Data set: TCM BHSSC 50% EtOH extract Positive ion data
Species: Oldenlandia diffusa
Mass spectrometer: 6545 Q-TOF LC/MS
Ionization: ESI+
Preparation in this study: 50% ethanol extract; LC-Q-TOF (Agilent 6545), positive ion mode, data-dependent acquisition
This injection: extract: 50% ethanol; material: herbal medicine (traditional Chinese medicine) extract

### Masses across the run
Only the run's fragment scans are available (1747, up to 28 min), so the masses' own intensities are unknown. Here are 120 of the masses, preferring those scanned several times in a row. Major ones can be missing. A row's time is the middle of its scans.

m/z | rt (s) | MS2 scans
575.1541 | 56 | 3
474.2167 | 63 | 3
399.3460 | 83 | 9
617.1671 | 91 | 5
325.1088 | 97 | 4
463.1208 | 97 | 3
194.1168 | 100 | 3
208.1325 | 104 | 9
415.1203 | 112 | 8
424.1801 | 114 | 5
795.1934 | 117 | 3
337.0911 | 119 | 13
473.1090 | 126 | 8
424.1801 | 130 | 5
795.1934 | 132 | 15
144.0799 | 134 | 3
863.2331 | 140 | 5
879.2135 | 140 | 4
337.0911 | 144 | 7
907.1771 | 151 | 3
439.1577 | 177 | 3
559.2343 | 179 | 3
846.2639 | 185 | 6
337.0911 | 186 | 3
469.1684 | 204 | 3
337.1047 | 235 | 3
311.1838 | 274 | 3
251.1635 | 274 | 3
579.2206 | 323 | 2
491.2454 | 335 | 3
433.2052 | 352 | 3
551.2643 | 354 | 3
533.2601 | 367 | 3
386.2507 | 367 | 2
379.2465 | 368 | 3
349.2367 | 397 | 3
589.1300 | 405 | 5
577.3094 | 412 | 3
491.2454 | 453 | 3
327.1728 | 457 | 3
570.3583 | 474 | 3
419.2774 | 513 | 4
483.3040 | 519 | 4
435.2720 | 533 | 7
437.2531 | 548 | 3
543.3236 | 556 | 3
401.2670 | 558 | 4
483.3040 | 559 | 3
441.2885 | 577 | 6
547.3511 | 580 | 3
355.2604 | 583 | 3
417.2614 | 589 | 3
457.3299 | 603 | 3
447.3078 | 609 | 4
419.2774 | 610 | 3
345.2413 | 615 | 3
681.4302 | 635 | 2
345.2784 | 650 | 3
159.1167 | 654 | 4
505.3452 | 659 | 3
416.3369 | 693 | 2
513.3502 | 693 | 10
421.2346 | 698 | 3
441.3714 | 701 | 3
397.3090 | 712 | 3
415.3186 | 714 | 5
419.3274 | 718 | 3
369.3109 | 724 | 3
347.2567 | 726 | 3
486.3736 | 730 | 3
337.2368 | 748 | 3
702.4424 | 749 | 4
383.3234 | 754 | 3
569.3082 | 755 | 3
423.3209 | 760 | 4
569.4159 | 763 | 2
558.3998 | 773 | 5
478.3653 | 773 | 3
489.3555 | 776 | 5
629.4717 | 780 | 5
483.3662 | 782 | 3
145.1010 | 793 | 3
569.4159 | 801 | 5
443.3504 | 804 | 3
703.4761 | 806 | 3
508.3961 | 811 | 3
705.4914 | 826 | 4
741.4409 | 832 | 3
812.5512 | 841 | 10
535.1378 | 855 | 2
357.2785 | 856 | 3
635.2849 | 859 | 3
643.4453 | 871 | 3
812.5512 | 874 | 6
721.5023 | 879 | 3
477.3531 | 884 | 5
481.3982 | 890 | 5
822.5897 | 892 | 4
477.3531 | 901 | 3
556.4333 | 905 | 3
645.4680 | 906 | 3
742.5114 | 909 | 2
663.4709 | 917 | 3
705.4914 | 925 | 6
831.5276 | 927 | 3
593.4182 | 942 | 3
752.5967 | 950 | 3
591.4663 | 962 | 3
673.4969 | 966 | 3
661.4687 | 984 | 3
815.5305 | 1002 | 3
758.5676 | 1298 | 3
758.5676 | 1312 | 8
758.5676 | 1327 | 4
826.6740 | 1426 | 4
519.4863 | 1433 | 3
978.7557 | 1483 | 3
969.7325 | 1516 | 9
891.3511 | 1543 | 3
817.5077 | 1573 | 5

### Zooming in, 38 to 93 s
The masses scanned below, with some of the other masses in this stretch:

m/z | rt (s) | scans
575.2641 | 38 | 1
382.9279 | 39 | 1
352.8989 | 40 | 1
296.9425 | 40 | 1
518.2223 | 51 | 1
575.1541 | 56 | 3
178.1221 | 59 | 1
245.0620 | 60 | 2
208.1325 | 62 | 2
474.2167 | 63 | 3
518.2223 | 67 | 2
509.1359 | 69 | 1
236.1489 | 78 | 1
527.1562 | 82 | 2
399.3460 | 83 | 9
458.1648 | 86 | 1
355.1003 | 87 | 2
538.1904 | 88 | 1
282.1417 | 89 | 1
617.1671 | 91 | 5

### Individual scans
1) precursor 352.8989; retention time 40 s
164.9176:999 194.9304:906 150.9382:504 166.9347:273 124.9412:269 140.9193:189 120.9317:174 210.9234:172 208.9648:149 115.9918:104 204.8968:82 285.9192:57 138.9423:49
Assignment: Formula candidates: C6H7BrKN2O8+ 0.62. The first would be C6H7BrN2O8 as [M+K]+. Assuming C6H7BrKN2O8+: fragments: 285.9192 C5H5BrNO8+, 210.9234 C4H4BrO5+, 166.9347 C3H4BrO3+, 164.9176 C3H2BrO3+, 150.9382 C3H4BrO2+, 138.9423 C3KO4+. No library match.

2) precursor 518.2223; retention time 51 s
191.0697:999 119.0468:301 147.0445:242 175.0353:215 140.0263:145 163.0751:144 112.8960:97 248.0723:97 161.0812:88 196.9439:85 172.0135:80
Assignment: C23H36NO12+; most likely C23H36NO12 as [M]+. No structure assigned.
Peak formulas, by exact mass:
147.0445 = C9H7O2+
161.0812 = C7H13O4+
163.0751 = C10H11O2+
191.0697 = C11H11O3+

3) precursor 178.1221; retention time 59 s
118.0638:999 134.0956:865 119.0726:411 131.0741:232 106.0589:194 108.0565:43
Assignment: C11H16NO+; most likely C11H15NO as [M+H]+. No structure assigned.
Peak formulas, by exact mass:
118.0638 = C8H8N+ loss of C3H8O
134.0956 = C9H12N+ loss of C2H4O

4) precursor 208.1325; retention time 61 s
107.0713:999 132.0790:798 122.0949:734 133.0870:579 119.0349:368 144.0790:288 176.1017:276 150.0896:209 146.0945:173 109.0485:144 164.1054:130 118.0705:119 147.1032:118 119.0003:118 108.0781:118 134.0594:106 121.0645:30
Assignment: Ion formula C12H18NO2+; adduct and structure open.
Peak formulas, by exact mass:
122.0949 = C8H12N+ loss of C4H6O2
132.0790 = C9H10N+ loss of C3H8O2
134.0594 = C8H8NO+ loss of C4H10O
144.0790 = C10H10N+
146.0945 = C10H12N+ loss of C2H6O2
150.0896 = C9H12NO+ loss of C3H6O
164.1054 = C10H14NO+ loss of C2H4O

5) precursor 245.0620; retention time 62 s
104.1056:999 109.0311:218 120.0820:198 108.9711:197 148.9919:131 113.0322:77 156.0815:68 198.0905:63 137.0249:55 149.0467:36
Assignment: Formula candidates: C9H14ClN4S+ 0.35. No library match.

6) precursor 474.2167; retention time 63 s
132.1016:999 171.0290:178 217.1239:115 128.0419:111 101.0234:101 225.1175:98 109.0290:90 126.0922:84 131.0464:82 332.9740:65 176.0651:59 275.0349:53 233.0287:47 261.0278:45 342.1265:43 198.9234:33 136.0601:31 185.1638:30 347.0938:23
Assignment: Small ions: 126.0922 C7H12NO+, 109.0290 C6H5O2+, 101.0234 C4H5O3+. No formula scored well. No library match.

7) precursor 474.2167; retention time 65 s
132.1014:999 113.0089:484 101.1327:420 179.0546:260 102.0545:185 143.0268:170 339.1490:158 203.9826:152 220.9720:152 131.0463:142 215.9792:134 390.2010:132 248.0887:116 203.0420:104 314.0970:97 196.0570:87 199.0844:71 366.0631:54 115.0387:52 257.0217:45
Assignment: Small ions: 115.0387 C5H7O3+, 102.0545 C4H8NO2+, 101.1327 C7H17+. No formula scored well. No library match.

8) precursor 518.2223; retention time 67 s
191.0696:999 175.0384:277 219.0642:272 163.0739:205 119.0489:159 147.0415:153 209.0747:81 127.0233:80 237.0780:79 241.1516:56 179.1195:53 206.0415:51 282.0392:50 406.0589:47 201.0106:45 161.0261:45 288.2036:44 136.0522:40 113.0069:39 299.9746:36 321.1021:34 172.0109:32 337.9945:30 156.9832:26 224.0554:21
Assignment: C23H36NO12+; most likely C23H36NO12 as [M]+. No structure assigned.
Peak formulas, by exact mass:
119.0489 = C8H7O+
163.0739 = C10H11O2+
175.0384 = C10H7O3+
191.0696 = C11H11O3+
219.0642 = C12H11O4+
282.0392 = C15H8NO5+

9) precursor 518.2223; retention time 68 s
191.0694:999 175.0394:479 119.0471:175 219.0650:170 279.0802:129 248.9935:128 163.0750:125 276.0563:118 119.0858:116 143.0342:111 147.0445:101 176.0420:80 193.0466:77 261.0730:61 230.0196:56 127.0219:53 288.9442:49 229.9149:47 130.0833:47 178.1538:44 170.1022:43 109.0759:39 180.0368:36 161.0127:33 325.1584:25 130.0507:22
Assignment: C23H36NO12+; most likely C23H36NO12 as [M]+. No structure assigned.
Peak formulas, by exact mass:
119.0858 = C9H11+
143.0342 = C6H7O4+
147.0445 = C9H7O2+
163.0750 = C10H11O2+
175.0394 = C10H7O3+
191.0694 = C11H11O3+
219.0650 = C12H11O4+
261.0730 = C14H13O5+
276.0563 = C6H14NO11+
279.0802 = C21H11O+

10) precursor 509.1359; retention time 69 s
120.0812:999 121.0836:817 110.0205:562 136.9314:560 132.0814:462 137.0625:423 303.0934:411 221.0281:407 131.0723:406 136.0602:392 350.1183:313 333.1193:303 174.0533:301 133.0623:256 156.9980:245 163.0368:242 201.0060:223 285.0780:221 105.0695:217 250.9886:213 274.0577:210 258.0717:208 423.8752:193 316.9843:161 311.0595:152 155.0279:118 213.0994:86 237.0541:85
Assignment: Small ions: 132.0814 C9H10N+, 120.0812 C8H10N+, 105.0695 C8H9+. No formula scored well. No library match.

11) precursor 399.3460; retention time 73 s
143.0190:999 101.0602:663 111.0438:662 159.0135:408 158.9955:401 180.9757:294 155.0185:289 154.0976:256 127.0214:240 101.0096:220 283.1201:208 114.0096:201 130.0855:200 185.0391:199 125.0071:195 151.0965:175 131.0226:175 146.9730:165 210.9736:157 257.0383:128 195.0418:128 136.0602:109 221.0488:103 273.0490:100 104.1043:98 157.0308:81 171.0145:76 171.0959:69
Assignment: Best ion formula, uncertain: C24H47O4+. This scan alone may not settle the call. Some main peaks are unassigned, so the spectrum may be mixed.

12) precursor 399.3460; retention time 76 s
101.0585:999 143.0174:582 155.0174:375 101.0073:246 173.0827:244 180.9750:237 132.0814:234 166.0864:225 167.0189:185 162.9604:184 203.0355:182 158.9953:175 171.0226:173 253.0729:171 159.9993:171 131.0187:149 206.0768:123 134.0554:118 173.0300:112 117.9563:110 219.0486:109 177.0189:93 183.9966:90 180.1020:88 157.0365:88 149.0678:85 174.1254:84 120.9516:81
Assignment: Best ion formula, uncertain: C24H47O4+. Some main peaks are unassigned, so the spectrum may be mixed.

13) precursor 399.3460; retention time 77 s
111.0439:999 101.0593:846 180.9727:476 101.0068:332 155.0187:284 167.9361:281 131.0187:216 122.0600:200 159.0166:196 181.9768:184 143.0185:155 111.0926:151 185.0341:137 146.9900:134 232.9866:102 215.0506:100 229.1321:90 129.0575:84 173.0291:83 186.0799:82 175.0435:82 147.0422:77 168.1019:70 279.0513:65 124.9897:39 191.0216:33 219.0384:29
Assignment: Best ion formula, uncertain: C24H47O4+. Some main peaks are unassigned, so the spectrum may be mixed.

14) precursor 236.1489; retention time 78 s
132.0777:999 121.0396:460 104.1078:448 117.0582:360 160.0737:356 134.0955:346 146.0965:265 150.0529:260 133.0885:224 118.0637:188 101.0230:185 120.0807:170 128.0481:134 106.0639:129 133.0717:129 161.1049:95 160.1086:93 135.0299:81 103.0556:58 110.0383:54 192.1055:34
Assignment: Losses from the precursor: C5H8O4 to 104.1078. Small ions: 146.0965 C10H12N+, 104.1078 C5H14NO+. No formula scored well. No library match.

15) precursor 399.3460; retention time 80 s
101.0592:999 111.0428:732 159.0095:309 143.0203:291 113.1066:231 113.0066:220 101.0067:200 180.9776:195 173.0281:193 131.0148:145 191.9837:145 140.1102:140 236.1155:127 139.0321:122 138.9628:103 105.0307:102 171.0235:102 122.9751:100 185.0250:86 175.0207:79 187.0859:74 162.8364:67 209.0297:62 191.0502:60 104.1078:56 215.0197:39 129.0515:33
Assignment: Best ion formula, uncertain: C24H47O4+. Some main peaks are unassigned, so the spectrum may be mixed.

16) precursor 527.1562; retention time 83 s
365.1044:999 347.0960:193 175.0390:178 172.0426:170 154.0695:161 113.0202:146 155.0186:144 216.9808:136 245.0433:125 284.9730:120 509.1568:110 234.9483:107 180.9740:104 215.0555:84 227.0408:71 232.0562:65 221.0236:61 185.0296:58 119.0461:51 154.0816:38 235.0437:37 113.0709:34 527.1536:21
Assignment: Tentatively Melezitose, OCC1OC(OC2C(O)C(CO)OC2(CO)OC2OC(CO)C(O)C(O)C2O)C(O)C(O)C1O or a related isomer (C18H32O16, [M+Na]+).
Peak formulas, by exact mass:
113.0202 = C3H6NaO3+
119.0461 = C6H8NaO+
175.0390 = C10H7O3+
185.0296 = C4H9O8+
215.0555 = C9H11O6+
227.0408 = C6H11O9+
347.0960 = C12H20NaO10+
365.1044 = C12H22NaO11+
527.1536 = C18H32NaO16+ (precursor)
Structure candidates for C18H32O16 [M+Na]+, most likely first:
Melezitose, OCC1OC(OC2C(O)C(CO)OC2(CO)OC2OC(CO)C(O)C(O)C2O)C(O)C(O)C1O: 48%
OCC1OC(O)(COC2(COC3(CO)OC(CO)C(O)C3O)OC(CO)C(O)C2O)C(O)C1O: 3%
other: 49%

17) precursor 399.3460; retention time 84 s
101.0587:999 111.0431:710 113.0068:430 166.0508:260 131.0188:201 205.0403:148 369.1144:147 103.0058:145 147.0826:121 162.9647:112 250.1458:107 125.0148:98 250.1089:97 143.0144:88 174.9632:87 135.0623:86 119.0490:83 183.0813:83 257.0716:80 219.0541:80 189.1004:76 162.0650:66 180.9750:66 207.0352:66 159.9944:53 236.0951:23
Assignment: Best ion formula, uncertain: C24H47O4+. Likely class: Fatty Acyls.
Peak formulas, by exact mass:
101.0587 = C5H9O2+
111.0431 = C6H7O2+
119.0490 = C8H7O+
Structure candidates for C24H46O4 [M+H]+, most likely first:
bis(7-methyloctyl) hexanedioate, CC(C)CCCCCCOC(=O)CCCCC(=O)OCCCCCCC(C)C: 13%
6-octadecoxy-6-oxohexanoic acid, CCCCCCCCCCCCCCCCCCOC(=O)CCCCC(=O)O: 6%
dinonyl hexanedioate, CCCCCCCCCOC(=O)CCCCC(=O)OCCCCCCCCC: 4%
other: 77%

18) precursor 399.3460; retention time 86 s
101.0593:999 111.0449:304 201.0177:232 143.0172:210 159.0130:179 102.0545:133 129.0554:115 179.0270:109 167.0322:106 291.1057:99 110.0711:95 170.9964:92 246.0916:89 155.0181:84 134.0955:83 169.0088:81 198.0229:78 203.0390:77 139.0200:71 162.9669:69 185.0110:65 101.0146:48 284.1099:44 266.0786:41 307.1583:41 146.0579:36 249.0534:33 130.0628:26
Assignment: Best ion formula, uncertain: C24H47O4+.
Peak formulas, by exact mass:
101.0593 = C5H9O2+
111.0449 = C6H7O2+
129.0554 = C6H9O3+
Structure candidates for C24H46O4 [M+H]+, most likely first:
bis(7-methyloctyl) hexanedioate, CC(C)CCCCCCOC(=O)CCCCC(=O)OCCCCCCC(C)C: 10%
6-octadecoxy-6-oxohexanoic acid, CCCCCCCCCCCCCCCCCCOC(=O)CCCCC(=O)O: 8%
dinonyl hexanedioate, CCCCCCCCCOC(=O)CCCCC(=O)OCCCCCCCCC: 5%
6-(16-methylheptadecoxy)-6-oxohexanoic acid, CC(C)CCCCCCCCCCCCCCCOC(=O)CCCCC(=O)O: 4%
other: 73%

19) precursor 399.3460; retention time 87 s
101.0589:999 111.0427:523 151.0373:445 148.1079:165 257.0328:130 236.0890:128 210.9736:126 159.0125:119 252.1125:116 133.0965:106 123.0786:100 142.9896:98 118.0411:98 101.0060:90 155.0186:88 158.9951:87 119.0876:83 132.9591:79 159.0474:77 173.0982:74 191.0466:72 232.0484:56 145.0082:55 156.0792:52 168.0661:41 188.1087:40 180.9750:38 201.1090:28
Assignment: Best ion formula, uncertain: C24H47O4+.
Peak formulas, by exact mass:
101.0589 = C5H9O2+
111.0427 = C6H7O2+
123.0786 = C8H11O+
Structure candidates for C24H46O4 [M+H]+, most likely first:
bis(7-methyloctyl) hexanedioate, CC(C)CCCCCCOC(=O)CCCCC(=O)OCCCCCCC(C)C: 15%
6-octadecoxy-6-oxohexanoic acid, CCCCCCCCCCCCCCCCCCOC(=O)CCCCC(=O)O: 5%
dinonyl hexanedioate, CCCCCCCCCOC(=O)CCCCC(=O)OCCCCCCCCC: 4%
6-(16-methylheptadecoxy)-6-oxohexanoic acid, CC(C)CCCCCCCCCCCCCCCOC(=O)CCCCC(=O)O: 3%
other: 73%

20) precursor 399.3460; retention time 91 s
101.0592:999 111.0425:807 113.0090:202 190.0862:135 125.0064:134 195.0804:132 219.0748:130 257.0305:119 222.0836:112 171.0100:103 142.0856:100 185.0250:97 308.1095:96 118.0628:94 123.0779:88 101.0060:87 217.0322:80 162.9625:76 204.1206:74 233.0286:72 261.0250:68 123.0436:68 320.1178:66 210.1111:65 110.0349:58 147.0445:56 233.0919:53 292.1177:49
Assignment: Best ion formula, uncertain: C24H47O4+.
Peak formulas, by exact mass:
101.0592 = C5H9O2+
111.0425 = C6H7O2+
123.0436 = C7H7O2+
Structure candidates for C24H46O4 [M+H]+, most likely first:
bis(7-methyloctyl) hexanedioate, CC(C)CCCCCCOC(=O)CCCCC(=O)OCCCCCCC(C)C: 15%
6-octadecoxy-6-oxohexanoic acid, CCCCCCCCCCCCCCCCCCOC(=O)CCCCC(=O)O: 4%
dinonyl hexanedioate, CCCCCCCCCOC(=O)CCCCC(=O)OCCCCCCCCC: 4%
6-(16-methylheptadecoxy)-6-oxohexanoic acid, CC(C)CCCCCCCCCCCCCCCOC(=O)CCCCC(=O)O: 3%
other: 74%

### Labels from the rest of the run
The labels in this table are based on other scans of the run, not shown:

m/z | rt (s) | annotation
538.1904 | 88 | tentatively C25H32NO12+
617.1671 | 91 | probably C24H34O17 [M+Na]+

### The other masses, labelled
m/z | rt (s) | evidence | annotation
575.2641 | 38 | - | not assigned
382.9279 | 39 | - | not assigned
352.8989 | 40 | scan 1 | not assigned
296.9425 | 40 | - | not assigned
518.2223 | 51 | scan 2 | probably C23H36NO12 [M]+
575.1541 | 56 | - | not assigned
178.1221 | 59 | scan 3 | probably C11H15NO [M+H]+
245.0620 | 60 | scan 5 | not assigned
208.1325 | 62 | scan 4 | C12H18NO2+
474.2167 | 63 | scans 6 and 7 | not assigned
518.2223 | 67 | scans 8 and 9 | probably C23H36NO12 [M]+
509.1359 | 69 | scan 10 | not assigned
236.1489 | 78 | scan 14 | not assigned
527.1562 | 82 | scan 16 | tentatively Melezitose or an isomer, C18H32O16 [M+Na]+
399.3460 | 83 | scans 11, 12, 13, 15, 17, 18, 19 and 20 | tentatively C24H47O4+ (the spectrum may be mixed)
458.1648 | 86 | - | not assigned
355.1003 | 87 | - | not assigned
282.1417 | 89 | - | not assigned